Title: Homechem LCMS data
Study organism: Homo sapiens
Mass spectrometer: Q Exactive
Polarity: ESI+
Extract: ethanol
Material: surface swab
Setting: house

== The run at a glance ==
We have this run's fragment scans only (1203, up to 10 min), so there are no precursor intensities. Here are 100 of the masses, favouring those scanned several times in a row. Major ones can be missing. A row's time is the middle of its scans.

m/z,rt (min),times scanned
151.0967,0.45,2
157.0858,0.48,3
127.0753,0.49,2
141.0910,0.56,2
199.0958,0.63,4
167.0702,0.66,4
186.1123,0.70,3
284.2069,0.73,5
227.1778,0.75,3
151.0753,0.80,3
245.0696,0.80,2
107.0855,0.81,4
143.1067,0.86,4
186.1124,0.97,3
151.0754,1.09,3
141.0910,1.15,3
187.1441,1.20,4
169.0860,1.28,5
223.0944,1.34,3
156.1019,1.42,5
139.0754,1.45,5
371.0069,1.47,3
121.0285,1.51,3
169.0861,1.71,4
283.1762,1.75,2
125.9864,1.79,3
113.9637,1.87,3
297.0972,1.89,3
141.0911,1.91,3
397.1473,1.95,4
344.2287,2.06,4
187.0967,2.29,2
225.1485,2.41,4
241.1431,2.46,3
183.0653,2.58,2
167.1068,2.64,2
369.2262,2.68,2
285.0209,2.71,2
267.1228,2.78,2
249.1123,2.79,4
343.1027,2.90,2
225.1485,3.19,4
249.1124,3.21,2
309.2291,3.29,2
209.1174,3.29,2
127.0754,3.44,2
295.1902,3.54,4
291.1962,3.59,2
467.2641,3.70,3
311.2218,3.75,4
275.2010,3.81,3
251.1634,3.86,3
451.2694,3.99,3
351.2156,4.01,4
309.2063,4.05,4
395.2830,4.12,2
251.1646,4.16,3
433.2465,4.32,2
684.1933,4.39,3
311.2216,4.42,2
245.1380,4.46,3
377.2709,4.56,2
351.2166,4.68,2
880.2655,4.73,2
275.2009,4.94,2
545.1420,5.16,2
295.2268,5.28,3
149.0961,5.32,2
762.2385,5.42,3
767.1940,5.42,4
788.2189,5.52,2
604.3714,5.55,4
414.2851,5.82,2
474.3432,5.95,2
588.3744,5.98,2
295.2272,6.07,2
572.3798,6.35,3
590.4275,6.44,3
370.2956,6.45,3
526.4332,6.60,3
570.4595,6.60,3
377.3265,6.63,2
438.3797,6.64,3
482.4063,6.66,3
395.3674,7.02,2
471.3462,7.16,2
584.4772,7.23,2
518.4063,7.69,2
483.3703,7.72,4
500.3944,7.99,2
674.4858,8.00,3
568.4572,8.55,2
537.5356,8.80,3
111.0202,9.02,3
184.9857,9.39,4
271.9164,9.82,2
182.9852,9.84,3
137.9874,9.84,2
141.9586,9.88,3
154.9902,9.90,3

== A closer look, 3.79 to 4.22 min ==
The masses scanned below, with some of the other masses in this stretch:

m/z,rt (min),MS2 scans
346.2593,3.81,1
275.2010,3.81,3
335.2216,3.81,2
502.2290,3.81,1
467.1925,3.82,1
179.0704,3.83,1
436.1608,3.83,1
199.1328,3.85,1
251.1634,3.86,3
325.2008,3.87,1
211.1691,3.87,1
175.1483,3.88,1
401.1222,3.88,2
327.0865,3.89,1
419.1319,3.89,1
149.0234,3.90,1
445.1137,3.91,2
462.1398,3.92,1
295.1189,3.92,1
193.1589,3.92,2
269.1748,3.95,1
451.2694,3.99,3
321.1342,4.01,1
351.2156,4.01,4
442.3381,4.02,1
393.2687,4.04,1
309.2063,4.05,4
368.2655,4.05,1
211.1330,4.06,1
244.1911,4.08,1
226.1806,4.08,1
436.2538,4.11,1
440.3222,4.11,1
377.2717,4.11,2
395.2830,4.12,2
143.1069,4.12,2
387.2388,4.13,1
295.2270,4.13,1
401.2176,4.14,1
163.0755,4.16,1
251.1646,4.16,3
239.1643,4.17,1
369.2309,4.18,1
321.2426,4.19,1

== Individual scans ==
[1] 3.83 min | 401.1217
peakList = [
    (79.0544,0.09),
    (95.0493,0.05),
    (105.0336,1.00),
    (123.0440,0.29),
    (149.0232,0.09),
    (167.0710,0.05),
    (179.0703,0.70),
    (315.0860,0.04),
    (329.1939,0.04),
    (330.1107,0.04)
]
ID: By mass alone: 167.0710 C9H11O3+, 123.0440 C7H7O2+, 79.0544 C6H7+. Formula candidates: C19H22NaO8+, score 0.14.

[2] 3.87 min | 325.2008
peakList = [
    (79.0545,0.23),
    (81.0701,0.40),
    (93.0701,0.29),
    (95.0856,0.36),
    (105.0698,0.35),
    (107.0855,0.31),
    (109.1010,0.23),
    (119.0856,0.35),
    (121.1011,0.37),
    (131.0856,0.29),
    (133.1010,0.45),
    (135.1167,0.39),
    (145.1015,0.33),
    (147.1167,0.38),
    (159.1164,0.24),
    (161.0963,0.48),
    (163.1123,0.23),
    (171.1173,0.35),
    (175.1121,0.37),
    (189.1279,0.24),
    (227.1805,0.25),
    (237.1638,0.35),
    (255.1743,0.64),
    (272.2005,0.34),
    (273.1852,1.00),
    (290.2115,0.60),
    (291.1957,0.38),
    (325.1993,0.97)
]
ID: Tentative composition C18H29O5+. Estimated probability 0.63.
Fragment ions: m/z 325.1993 C18H29O5+ precursor; m/z 227.1805 C17H23+; m/z 189.1279 C13H17O+ (loss of C5H12O4); m/z 175.1121 C12H15O+ (loss of C6H14O4); m/z 171.1173 C13H15+; m/z 163.1123 C11H15O+ (loss of C7H14O4); m/z 161.0963 C11H13O+ (loss of C7H16O4); m/z 159.1164 C12H15+ (loss of C6H14O5); m/z 147.1167 C11H15+ (loss of C7H14O5); m/z 145.1015 C11H13+ (loss of C7H16O5); m/z 135.1167 C10H15+ (loss of C8H14O5); m/z 133.1010 C10H13+ (loss of C8H16O5); m/z 131.0856 C10H11+ (loss of C8H18O5); m/z 121.1011 C9H13+; m/z 119.0856 C9H11+; m/z 109.1010 C8H13+; m/z 107.0855 C8H11+; m/z 105.0698 C8H9+; m/z 95.0856 C7H11+; m/z 93.0701 C7H9+; m/z 81.0701 C6H9+; m/z 79.0545 C6H7+

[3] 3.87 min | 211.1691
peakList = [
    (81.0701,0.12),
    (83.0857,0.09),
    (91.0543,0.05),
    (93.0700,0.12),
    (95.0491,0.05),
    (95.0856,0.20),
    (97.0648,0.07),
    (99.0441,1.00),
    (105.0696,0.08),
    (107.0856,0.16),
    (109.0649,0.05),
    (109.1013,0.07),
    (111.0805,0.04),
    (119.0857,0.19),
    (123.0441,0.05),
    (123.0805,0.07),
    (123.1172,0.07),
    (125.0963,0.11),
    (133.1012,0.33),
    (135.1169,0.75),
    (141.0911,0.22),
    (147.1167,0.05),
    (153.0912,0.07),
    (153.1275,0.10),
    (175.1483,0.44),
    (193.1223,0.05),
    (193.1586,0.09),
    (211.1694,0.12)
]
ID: Ion formula C13H23O2+; adduct and structure open. Estimated probability 1.00.
Fragment ions: m/z 211.1694 C13H23O2+ precursor; m/z 193.1586 C13H21O+ (loss of H2O); m/z 175.1483 C13H19+ (loss of 2 H2O); m/z 153.1275 C10H17O+ (loss of C3H6O); m/z 153.0912 C9H13O2+ (loss of C4H10); m/z 147.1167 C11H15+; m/z 141.0911 C8H13O2+ (loss of C5H10); m/z 135.1169 C10H15+ (loss of C3H8O2); m/z 133.1012 C10H13+; m/z 125.0963 C8H13O+ (loss of C5H10O); m/z 123.1172 C9H15+ (loss of C4H8O2); m/z 123.0805 C8H11O+ (loss of C5H12O); m/z 111.0805 C7H11O+ (loss of C6H12O); m/z 109.1013 C8H13+ (loss of C5H10O2); m/z 109.0649 C7H9O+ (loss of C6H14O); m/z 107.0856 C8H11+ (loss of C5H12O2); m/z 105.0696 C8H9+; m/z 99.0441 C5H7O2+ (loss of C8H16); m/z 97.0648 C6H9O+ (loss of C7H14O); m/z 95.0856 C7H11+ (loss of C6H12O2); m/z 95.0491 C6H7O+ (loss of C7H16O); m/z 93.0700 C7H9+ (loss of C6H14O2); m/z 91.0543 C7H7+; m/z 83.0857 C6H11+ (loss of C7H12O2); m/z 81.0701 C6H9+ (loss of C7H14O2)

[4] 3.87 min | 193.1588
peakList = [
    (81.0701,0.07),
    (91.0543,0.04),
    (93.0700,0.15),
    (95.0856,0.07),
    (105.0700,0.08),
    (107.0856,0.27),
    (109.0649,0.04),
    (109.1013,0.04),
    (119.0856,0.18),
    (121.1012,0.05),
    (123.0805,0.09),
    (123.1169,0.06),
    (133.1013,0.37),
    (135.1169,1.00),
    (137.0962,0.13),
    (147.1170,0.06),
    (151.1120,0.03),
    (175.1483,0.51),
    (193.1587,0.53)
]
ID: Ion C13H21O+, likely [M+H]+ of C13H20O; structure open. Estimated probability 0.79.
Possible structures for C13H20O [M+H]+ (probability): Ionone, CC(=O)C=CC1C(C)=CCCC1(C)C 0.05; 1-(3-methyl-6-prop-1-en-2-ylcyclohex-2-en-1-yl)propan-2-one, C=C(C)C1CCC(C)=CC1CC(C)=O 0.05; pseudoionone, CC(=O)C=CC=C(C)CCC=C(C)C 0.04; none of these 0.86
Fragment ions: m/z 193.1587 C13H21O+ precursor; m/z 175.1483 C13H19+ (loss of H2O); m/z 147.1170 C11H15+ (loss of C2H6O); m/z 137.0962 C9H13O+ (loss of C4H8); m/z 135.1169 C10H15+ (loss of C3H6O); m/z 133.1013 C10H13+ (loss of C3H8O); m/z 123.1169 C9H15+ (loss of C4H6O); m/z 123.0805 C8H11O+ (loss of C5H10); m/z 121.1012 C9H13+ (loss of C4H8O); m/z 119.0856 C9H11+ (loss of C4H10O); m/z 109.1013 C8H13+ (loss of C5H8O); m/z 107.0856 C8H11+ (loss of C5H10O); m/z 105.0700 C8H9+ (loss of C5H12O); m/z 95.0856 C7H11+ (loss of C6H10O); m/z 93.0700 C7H9+ (loss of C6H12O); m/z 81.0701 C6H9+ (loss of C7H12O)

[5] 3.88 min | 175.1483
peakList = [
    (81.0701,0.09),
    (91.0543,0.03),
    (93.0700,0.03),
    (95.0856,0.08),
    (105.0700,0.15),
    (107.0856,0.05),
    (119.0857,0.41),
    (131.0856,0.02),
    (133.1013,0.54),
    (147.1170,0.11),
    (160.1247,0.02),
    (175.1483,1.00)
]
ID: Comes out with scan 4, and together they fit one molecule, C13H20O, as [M+H]+ there and [M+H-H2O]+ here. That would make the ion C13H19+.
Fragment ions: m/z 175.1483 C13H19+ precursor; m/z 147.1170 C11H15+ (loss of C2H4); m/z 133.1013 C10H13+ (loss of C3H6); m/z 131.0856 C10H11+ (loss of C3H8); m/z 119.0857 C9H11+ (loss of C4H8); m/z 107.0856 C8H11+ (loss of C5H8); m/z 105.0700 C8H9+ (loss of C5H10); m/z 95.0856 C7H11+ (loss of C6H8); m/z 93.0700 C7H9+ (loss of C6H10); m/z 91.0543 C7H7+ (loss of C6H12); m/z 81.0701 C6H9+ (loss of C7H10)

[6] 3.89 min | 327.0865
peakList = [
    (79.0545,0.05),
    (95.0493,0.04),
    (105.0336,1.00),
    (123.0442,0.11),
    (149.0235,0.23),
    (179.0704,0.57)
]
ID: Tentative composition C18H15O6+. Estimated probability 0.78.
Fragment ions: m/z 179.0704 C10H11O3+ (loss of C8H4O3); m/z 149.0235 C8H5O3+ (loss of C10H10O3); m/z 123.0442 C7H7O2+; m/z 105.0336 C7H5O+; m/z 95.0493 C6H7O+; m/z 79.0545 C6H7+

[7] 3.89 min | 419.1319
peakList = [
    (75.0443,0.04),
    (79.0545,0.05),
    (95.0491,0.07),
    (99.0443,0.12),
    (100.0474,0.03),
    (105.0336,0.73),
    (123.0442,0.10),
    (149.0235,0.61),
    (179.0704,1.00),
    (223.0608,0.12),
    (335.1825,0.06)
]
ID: Tentative composition C19H24NaO9+. The call may need more than this one scan. Estimated probability 0.61.
Possible structures for C19H24O9 [M+Na]+ (probability): COc1cc(C(O)C(CO)Oc2c(OC)cc(O)cc2OC)cc(OC)c1O (in silico) 0.11; none of these 0.89
Fragment ions: m/z 223.0608 C11H11O5+ (loss of C8H13NaO4); m/z 179.0704 C10H11O3+; m/z 149.0235 C8H5O3+; m/z 123.0442 C7H7O2+; m/z 105.0336 C7H5O+; m/z 99.0443 C5H7O2+; m/z 95.0491 C6H7O+; m/z 79.0545 C6H7+

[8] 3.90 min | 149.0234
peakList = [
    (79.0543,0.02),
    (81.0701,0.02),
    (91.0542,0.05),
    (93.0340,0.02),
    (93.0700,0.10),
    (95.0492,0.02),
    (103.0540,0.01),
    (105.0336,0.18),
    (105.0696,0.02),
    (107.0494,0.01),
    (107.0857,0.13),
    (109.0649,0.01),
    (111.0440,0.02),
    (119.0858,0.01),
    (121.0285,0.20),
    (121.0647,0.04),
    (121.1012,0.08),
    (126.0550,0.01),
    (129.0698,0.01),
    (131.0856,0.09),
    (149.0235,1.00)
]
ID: Ion formula C8H5O3+; adduct and structure open.

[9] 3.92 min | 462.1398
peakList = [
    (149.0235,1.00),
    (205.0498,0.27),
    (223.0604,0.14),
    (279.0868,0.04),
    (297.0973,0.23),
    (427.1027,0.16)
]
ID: Ion C22H24NO10+, likely [M+NH4]+ of C22H20O10; structure open. Estimated probability 0.97.
Fragment ions: m/z 427.1027 C22H19O9+ (loss of H2O + NH3); m/z 297.0973 C14H17O7+ (loss of C8H7NO3); m/z 223.0604 C11H11O5+; m/z 205.0498 C11H9O4+; m/z 149.0235 C8H5O3+

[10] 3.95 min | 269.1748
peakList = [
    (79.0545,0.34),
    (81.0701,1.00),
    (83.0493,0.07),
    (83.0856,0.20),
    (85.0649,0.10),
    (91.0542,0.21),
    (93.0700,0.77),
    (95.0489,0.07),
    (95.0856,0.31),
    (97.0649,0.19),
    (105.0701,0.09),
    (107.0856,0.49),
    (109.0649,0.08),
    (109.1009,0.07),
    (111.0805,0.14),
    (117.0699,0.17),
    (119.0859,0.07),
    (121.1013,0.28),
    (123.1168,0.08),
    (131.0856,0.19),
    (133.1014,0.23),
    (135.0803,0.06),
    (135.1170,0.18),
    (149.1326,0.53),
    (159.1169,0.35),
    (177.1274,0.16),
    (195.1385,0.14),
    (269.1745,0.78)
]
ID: Ion formula C15H25O4+; adduct and structure open. Estimated probability 1.00.
Fragment ions: m/z 269.1745 C15H25O4+ precursor; m/z 195.1385 C12H19O2+ (loss of C3H6O2); m/z 177.1274 C12H17O+ (loss of C3H8O3); m/z 159.1169 C12H15+; m/z 149.1326 C11H17+ (loss of C4H8O4); m/z 135.1170 C10H15+ (loss of C5H10O4); m/z 135.0803 C9H11O+ (loss of C6H14O3); m/z 133.1014 C10H13+ (loss of C5H12O4); m/z 131.0856 C10H11+; m/z 123.1168 C9H15+ (loss of C6H10O4); m/z 121.1013 C9H13+ (loss of C6H12O4); m/z 119.0859 C9H11+ (loss of C6H14O4); m/z 117.0699 C9H9+; m/z 111.0805 C7H11O+ (loss of C8H14O3); m/z 109.1009 C8H13+ (loss of C7H12O4); m/z 109.0649 C7H9O+ (loss of C8H16O3); m/z 107.0856 C8H11+ (loss of C7H14O4); m/z 105.0701 C8H9+ (loss of C7H16O4); m/z 97.0649 C6H9O+ (loss of C9H16O3); m/z 95.0856 C7H11+ (loss of C8H14O4); m/z 95.0489 C6H7O+ (loss of C9H18O3); m/z 93.0700 C7H9+ (loss of C8H16O4); m/z 91.0542 C7H7+ (loss of C8H18O4); m/z 85.0649 C5H9O+ (loss of C10H16O3); m/z 83.0856 C6H11+ (loss of C9H14O4); m/z 83.0493 C5H7O+ (loss of C10H18O3); m/z 81.0701 C6H9+ (loss of C9H16O4); m/z 79.0545 C6H7+ (loss of C9H18O4)

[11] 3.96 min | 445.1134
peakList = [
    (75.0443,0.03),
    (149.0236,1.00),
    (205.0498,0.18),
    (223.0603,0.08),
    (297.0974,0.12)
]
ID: Appears at about the same time as scan 9, and together they fit one molecule, C22H20O10, as [M+NH4]+ there and [M+H]+ here. The ion is then C22H21O10+.
Fragment ions: m/z 297.0974 C14H17O7+ (loss of C8H4O3); m/z 223.0603 C11H11O5+; m/z 205.0498 C11H9O4+; m/z 149.0236 C8H5O3+

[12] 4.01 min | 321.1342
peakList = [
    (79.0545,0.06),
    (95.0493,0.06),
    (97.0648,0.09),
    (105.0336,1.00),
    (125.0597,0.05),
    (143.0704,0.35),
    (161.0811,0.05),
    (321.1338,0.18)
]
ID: Formula candidates: C17H21O6+, score 0.72. If right, neutral C17H20O6, [M+H]+. Assuming C17H21O6+: assigned ions: 161.0811 C7H13O4+, 143.0704 C7H11O3+, 125.0597 C7H9O2+, 105.0336 C7H5O+, 97.0648 C6H9O+, 95.0493 C6H7O+, 79.0545 C6H7+.

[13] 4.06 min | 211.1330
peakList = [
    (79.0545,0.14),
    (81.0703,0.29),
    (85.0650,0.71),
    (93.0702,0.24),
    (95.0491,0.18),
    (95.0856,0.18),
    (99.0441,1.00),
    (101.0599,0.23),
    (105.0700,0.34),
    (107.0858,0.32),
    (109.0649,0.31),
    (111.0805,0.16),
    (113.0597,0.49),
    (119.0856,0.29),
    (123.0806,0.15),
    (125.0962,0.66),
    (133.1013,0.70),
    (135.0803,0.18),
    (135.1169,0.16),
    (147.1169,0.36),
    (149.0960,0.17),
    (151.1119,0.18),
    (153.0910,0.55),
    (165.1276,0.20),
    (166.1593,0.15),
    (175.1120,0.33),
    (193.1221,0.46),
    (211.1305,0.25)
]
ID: Ion formula C12H19O3+; adduct and structure open. Estimated probability 1.00.
Fragment ions: m/z 211.1305 C12H19O3+ precursor; m/z 193.1221 C12H17O2+ (loss of H2O); m/z 175.1120 C12H15O+ (loss of 2 H2O); m/z 165.1276 C11H17O+ (loss of CH2O2); m/z 153.0910 C9H13O2+ (loss of C3H6O); m/z 151.1119 C10H15O+ (loss of C2H4O2); m/z 149.0960 C10H13O+ (loss of C2H6O2); m/z 147.1169 C11H15+ (loss of CH2O2 + H2O); m/z 135.1169 C10H15+ (loss of C2H4O3); m/z 135.0803 C9H11O+ (loss of C3H8O2); m/z 133.1013 C10H13+ (loss of C2H6O3); m/z 125.0962 C8H13O+ (loss of C4H6O2); m/z 123.0806 C8H11O+ (loss of C4H8O2); m/z 119.0856 C9H11+ (loss of C3H8O3); m/z 113.0597 C6H9O2+ (loss of C6H10O); m/z 111.0805 C7H11O+ (loss of C5H8O2); m/z 109.0649 C7H9O+ (loss of C5H10O2); m/z 107.0858 C8H11+ (loss of C4H8O3); m/z 105.0700 C8H9+ (loss of C4H10O3); m/z 101.0599 C5H9O2+ (loss of C7H10O); m/z 99.0441 C5H7O2+ (loss of C7H12O); m/z 95.0856 C7H11+ (loss of C5H8O3); m/z 95.0491 C6H7O+ (loss of C6H12O2); m/z 93.0702 C7H9+ (loss of C5H10O3); m/z 85.0650 C5H9O+ (loss of C7H10O2); m/z 81.0703 C6H9+ (loss of C6H10O3); m/z 79.0545 C6H7+ (loss of C6H12O3)

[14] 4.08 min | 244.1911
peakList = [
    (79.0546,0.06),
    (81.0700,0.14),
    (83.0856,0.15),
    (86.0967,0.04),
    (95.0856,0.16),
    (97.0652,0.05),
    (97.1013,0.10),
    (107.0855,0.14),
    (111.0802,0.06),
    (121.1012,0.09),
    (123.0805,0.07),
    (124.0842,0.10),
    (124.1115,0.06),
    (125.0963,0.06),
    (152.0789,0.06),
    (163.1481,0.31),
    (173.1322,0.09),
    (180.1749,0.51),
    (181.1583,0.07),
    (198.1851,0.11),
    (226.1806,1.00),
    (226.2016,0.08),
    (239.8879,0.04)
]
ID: Ion C13H26NO3+, likely [M+H]+ of C13H25NO3; structure open. Estimated probability 0.95. Likely class: Fatty Acyls.
Possible structures for C13H25NO3 [M+H]+ (probability): 13-amino-13-oxotridecanoic acid, NC(=O)CCCCCCCCCCCC(=O)O (in silico) 0.21; none of these 0.79
Fragment ions: m/z 226.1806 C13H24NO2+ (loss of H2O); m/z 198.1851 C12H24NO+ (loss of CH2O2); m/z 181.1583 C12H21O+ (loss of CH5NO2); m/z 180.1749 C12H22N+ (loss of CH2O2 + H2O); m/z 173.1322 C13H17+; m/z 163.1481 C12H19+; m/z 125.0963 C8H13O+ (loss of C5H13NO2); m/z 124.1115 C8H14N+ (loss of C5H12O3); m/z 123.0805 C8H11O+; m/z 121.1012 C9H13+; m/z 111.0802 C7H11O+ (loss of C6H15NO2); m/z 107.0855 C8H11+; m/z 97.1013 C7H13+ (loss of C6H13NO3); m/z 97.0652 C6H9O+ (loss of C7H17NO2); m/z 95.0856 C7H11+ (loss of C6H15NO3); m/z 86.0967 C5H12N+ (loss of C8H14O3); m/z 83.0856 C6H11+ (loss of C7H15NO3); m/z 81.0700 C6H9+ (loss of C7H17NO3); m/z 79.0546 C6H7+

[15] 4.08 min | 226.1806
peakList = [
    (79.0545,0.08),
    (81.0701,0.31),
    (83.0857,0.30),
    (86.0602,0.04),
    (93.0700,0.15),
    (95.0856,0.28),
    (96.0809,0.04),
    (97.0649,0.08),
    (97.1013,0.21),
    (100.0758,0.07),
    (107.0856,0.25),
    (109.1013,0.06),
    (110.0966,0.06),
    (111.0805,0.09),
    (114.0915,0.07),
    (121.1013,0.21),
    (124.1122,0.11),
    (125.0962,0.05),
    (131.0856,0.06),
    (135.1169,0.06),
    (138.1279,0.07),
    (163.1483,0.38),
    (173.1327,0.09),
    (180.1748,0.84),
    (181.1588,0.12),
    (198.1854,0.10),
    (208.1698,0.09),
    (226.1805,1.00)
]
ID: Elutes with scan 14, and together they fit one molecule, C13H25NO3, as [M+H]+ there and [M+H-H2O]+ here. The ion is then C13H24NO2+.
Fragment ions: m/z 226.1805 C13H24NO2+ precursor; m/z 208.1698 C13H22NO+ (loss of H2O); m/z 181.1588 C12H21O+ (loss of CH3NO); m/z 180.1748 C12H22N+ (loss of CH2O2); m/z 173.1327 C13H17+ (loss of 2 H2O + NH3); m/z 163.1483 C12H19+ (loss of CH5NO2); m/z 138.1279 C9H16N+ (loss of C4H8O2); m/z 135.1169 C10H15+ (loss of C3H9NO2); m/z 131.0856 C10H11+; m/z 125.0962 C8H13O+ (loss of C5H11NO); m/z 124.1122 C8H14N+ (loss of C5H10O2); m/z 121.1013 C9H13+ (loss of C4H11NO2); m/z 114.0915 C6H12NO+ (loss of C7H12O); m/z 111.0805 C7H11O+ (loss of C6H13NO); m/z 110.0966 C7H12N+ (loss of C6H12O2); m/z 109.1013 C8H13+ (loss of C5H11NO2); m/z 107.0856 C8H11+ (loss of C5H13NO2); m/z 100.0758 C5H10NO+ (loss of C8H14O); m/z 97.1013 C7H13+ (loss of C6H11NO2); m/z 97.0649 C6H9O+ (loss of C7H15NO); m/z 96.0809 C6H10N+ (loss of C7H14O2); m/z 95.0856 C7H11+ (loss of C6H13NO2); m/z 93.0700 C7H9+ (loss of C6H15NO2); m/z 83.0857 C6H11+ (loss of C7H13NO2); m/z 81.0701 C6H9+ (loss of C7H15NO2); m/z 79.0545 C6H7+ (loss of C7H17NO2)

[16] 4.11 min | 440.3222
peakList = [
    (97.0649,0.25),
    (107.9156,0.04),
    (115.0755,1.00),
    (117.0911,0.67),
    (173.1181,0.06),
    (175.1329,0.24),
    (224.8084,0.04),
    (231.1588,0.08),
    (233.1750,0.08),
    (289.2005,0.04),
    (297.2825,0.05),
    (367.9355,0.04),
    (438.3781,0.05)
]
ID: Ion C21H46NO8+, likely [M+NH4]+ of C21H42O8; structure open. Estimated probability 0.97. Likely class: Organooxygen compounds.
Possible structures for C21H42O8 [M+NH4]+ (probability): CC(O)COC(C)COC(C)COC(C)COC(C)COC(C)COCC1CO1 (in silico) 0.13; none of these 0.87
Fragment ions: m/z 233.1750 C12H25O4+; m/z 231.1588 C12H23O4+; m/z 175.1329 C9H19O3+; m/z 173.1181 C9H17O3+; m/z 117.0911 C6H13O2+; m/z 115.0755 C6H11O2+; m/z 97.0649 C6H9O+

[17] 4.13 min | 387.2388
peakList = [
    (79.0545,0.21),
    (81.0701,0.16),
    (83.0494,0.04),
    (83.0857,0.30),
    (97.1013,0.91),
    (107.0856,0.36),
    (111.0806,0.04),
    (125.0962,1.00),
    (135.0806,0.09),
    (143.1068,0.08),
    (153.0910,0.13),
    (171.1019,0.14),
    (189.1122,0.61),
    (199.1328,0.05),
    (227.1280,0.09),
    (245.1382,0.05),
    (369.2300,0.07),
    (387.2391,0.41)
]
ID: Ion formula C20H35O7+; adduct and structure open. Estimated probability 1.00.
Fragment ions: m/z 387.2391 C20H35O7+ precursor; m/z 245.1382 C12H21O5+ (loss of C8H14O2); m/z 227.1280 C12H19O4+ (loss of C8H16O3); m/z 199.1328 C11H19O3+ (loss of C9H16O4); m/z 189.1122 C9H17O4+ (loss of C11H18O3); m/z 171.1019 C9H15O3+; m/z 153.0910 C9H13O2+; m/z 143.1068 C8H15O2+; m/z 135.0806 C9H11O+; m/z 125.0962 C8H13O+; m/z 107.0856 C8H11+; m/z 97.1013 C7H13+; m/z 83.0857 C6H11+; m/z 81.0701 C6H9+; m/z 79.0545 C6H7+

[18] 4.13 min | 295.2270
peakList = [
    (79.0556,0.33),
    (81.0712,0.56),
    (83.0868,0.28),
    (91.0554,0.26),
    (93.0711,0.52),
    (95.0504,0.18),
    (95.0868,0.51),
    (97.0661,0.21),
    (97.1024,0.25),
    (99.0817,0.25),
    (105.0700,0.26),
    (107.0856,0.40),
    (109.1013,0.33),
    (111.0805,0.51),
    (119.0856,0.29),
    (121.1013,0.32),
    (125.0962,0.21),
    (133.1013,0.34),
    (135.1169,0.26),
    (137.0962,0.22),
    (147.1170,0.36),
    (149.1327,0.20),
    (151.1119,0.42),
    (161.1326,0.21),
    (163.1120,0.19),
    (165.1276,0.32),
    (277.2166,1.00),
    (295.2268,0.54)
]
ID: Ion formula C18H31O3+; adduct and structure open. Estimated probability 1.00.
Fragment ions: m/z 295.2268 C18H31O3+ precursor; m/z 277.2166 C18H29O2+ (loss of H2O); m/z 165.1276 C11H17O+ (loss of C7H14O2); m/z 163.1120 C11H15O+ (loss of C7H16O2); m/z 161.1326 C12H17+ (loss of C6H14O3); m/z 151.1119 C10H15O+ (loss of C8H16O2); m/z 149.1327 C11H17+ (loss of C7H14O3); m/z 147.1170 C11H15+ (loss of C7H16O3); m/z 137.0962 C9H13O+ (loss of C9H18O2); m/z 135.1169 C10H15+ (loss of C8H16O3); m/z 133.1013 C10H13+ (loss of C8H18O3); m/z 125.0962 C8H13O+ (loss of C10H18O2); m/z 121.1013 C9H13+ (loss of C9H18O3); m/z 119.0856 C9H11+ (loss of C9H20O3); m/z 111.0805 C7H11O+ (loss of C11H20O2); m/z 109.1013 C8H13+ (loss of C10H18O3); m/z 107.0856 C8H11+ (loss of C10H20O3); m/z 105.0700 C8H9+ (loss of C10H22O3)

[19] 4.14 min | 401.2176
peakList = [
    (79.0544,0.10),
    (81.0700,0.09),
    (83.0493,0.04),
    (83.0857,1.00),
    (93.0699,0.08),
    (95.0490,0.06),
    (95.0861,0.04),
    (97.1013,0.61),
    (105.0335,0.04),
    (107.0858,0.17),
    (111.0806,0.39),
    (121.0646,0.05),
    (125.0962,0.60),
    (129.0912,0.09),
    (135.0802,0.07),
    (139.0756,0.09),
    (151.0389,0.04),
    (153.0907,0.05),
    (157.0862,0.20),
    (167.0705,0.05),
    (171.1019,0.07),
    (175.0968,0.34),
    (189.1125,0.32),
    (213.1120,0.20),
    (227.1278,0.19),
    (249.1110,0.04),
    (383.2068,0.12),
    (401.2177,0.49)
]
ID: Tentative composition C20H33O8+. Estimated probability 0.70.
Fragment ions: m/z 401.2177 C20H33O8+ precursor; m/z 383.2068 C20H31O7+ (loss of H2O); m/z 227.1278 C12H19O4+ (loss of C8H14O4); m/z 213.1120 C11H17O4+ (loss of C9H16O4); m/z 189.1125 C9H17O4+; m/z 175.0968 C8H15O4+; m/z 171.1019 C9H15O3+; m/z 167.0705 C9H11O3+; m/z 157.0862 C8H13O3+; m/z 153.0907 C9H13O2+; m/z 139.0756 C8H11O2+; m/z 135.0802 C9H11O+; m/z 129.0912 C7H13O2+; m/z 125.0962 C8H13O+; m/z 121.0646 C8H9O+; m/z 111.0806 C7H11O+; m/z 107.0858 C8H11+; m/z 97.1013 C7H13+; m/z 95.0861 C7H11+; m/z 95.0490 C6H7O+; m/z 93.0699 C7H9+; m/z 83.0857 C6H11+; m/z 81.0700 C6H9+; m/z 79.0544 C6H7+

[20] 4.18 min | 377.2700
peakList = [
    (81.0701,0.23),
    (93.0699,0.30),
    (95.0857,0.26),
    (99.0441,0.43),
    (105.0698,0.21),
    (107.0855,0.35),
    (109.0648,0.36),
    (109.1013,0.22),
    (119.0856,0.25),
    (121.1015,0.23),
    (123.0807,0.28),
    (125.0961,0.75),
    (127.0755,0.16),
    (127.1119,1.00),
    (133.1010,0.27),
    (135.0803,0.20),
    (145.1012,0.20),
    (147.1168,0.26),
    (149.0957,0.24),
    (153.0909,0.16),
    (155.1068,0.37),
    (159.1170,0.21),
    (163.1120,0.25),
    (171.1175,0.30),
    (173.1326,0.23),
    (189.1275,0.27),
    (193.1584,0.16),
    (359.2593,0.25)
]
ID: Tentative composition C23H37O4+. Another ion of the same compound would help confirm this. Estimated probability 0.71.
Fragment ions: m/z 359.2593 C23H35O3+ (loss of H2O); m/z 193.1584 C13H21O+ (loss of C10H16O3); m/z 189.1275 C13H17O+ (loss of C10H20O3); m/z 173.1326 C13H17+; m/z 171.1175 C13H15+; m/z 163.1120 C11H15O+; m/z 159.1170 C12H15+; m/z 155.1068 C9H15O2+; m/z 153.0909 C9H13O2+; m/z 149.0957 C10H13O+; m/z 147.1168 C11H15+; m/z 145.1012 C11H13+; m/z 135.0803 C9H11O+; m/z 133.1010 C10H13+; m/z 127.1119 C8H15O+; m/z 127.0755 C7H11O2+; m/z 125.0961 C8H13O+; m/z 123.0807 C8H11O+; m/z 121.1015 C9H13+; m/z 119.0856 C9H11+; m/z 109.1013 C8H13+; m/z 109.0648 C7H9O+; m/z 107.0855 C8H11+; m/z 105.0698 C8H9+; m/z 99.0441 C5H7O2+; m/z 95.0857 C7H11+; m/z 93.0699 C7H9+; m/z 81.0701 C6H9+

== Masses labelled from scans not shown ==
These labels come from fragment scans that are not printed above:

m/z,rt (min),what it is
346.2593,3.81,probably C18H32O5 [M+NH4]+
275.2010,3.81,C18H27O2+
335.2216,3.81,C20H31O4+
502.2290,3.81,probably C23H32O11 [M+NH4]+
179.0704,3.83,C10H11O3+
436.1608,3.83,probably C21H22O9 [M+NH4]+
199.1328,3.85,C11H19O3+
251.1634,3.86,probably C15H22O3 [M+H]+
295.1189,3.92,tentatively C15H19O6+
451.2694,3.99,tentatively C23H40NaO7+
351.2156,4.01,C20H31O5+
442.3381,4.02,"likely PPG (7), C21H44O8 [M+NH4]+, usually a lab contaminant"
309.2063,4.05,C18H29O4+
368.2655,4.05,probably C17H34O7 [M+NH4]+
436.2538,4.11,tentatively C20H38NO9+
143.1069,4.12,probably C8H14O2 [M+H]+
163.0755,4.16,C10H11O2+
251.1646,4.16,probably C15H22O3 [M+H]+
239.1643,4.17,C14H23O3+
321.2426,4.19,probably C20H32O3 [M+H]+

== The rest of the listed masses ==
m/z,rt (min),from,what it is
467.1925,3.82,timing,probably [M+H-H2O]+ of the molecule that gives 502.2290 (C23H32O11)
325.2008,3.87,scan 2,tentatively C18H29O5+
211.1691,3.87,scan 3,C13H23O2+
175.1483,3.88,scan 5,C13H19+
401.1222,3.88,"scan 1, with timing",probably [M+H-H2O]+ of the molecule that gives 436.1608 (C21H22O9)
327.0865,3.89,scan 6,tentatively C18H15O6+
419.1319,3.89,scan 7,tentatively C19H24NaO9+
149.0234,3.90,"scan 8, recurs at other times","probably C8H5O3+ (perhaps background, or a peak's tail)"
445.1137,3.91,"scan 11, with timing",probably [M+H]+ of the molecule that gives 462.1398 (C22H20O10)
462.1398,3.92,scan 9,probably C22H20O10 [M+NH4]+
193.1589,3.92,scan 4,probably C13H20O [M+H]+
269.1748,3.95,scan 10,C15H25O4+
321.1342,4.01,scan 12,unassigned
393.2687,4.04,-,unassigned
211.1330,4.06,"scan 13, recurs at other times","C12H19O3+ (perhaps background, or a peak's tail)"
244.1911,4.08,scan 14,probably C13H25NO3 [M+H]+
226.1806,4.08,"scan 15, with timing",probably [M+H-H2O]+ of the molecule that gives 244.1911 (C13H25NO3)
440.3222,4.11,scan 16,probably C21H42O8 [M+NH4]+
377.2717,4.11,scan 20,tentatively C23H37O4+
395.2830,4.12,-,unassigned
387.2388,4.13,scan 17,C20H35O7+
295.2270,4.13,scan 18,C18H31O3+
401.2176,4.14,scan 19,tentatively C20H33O8+
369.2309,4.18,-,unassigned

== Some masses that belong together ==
- At 3.81 min, 2 masses probably come from one molecule, C23H32O11: 502.2290 [M+NH4]+ and 467.1925 [M+H-H2O]+.
- At 3.83 min, 2 masses probably come from one molecule, C21H22O9: 436.1608 [M+NH4]+ and 401.1222 [M+H-H2O]+.
- At 3.92 min, 2 masses probably come from one molecule, C22H20O10: 462.1398 [M+NH4]+ and 445.1137 [M+H]+.
- At 4.08 min, 2 masses probably come from one molecule, C13H25NO3: 244.1911 [M+H]+ and 226.1806 [M+H-H2O]+.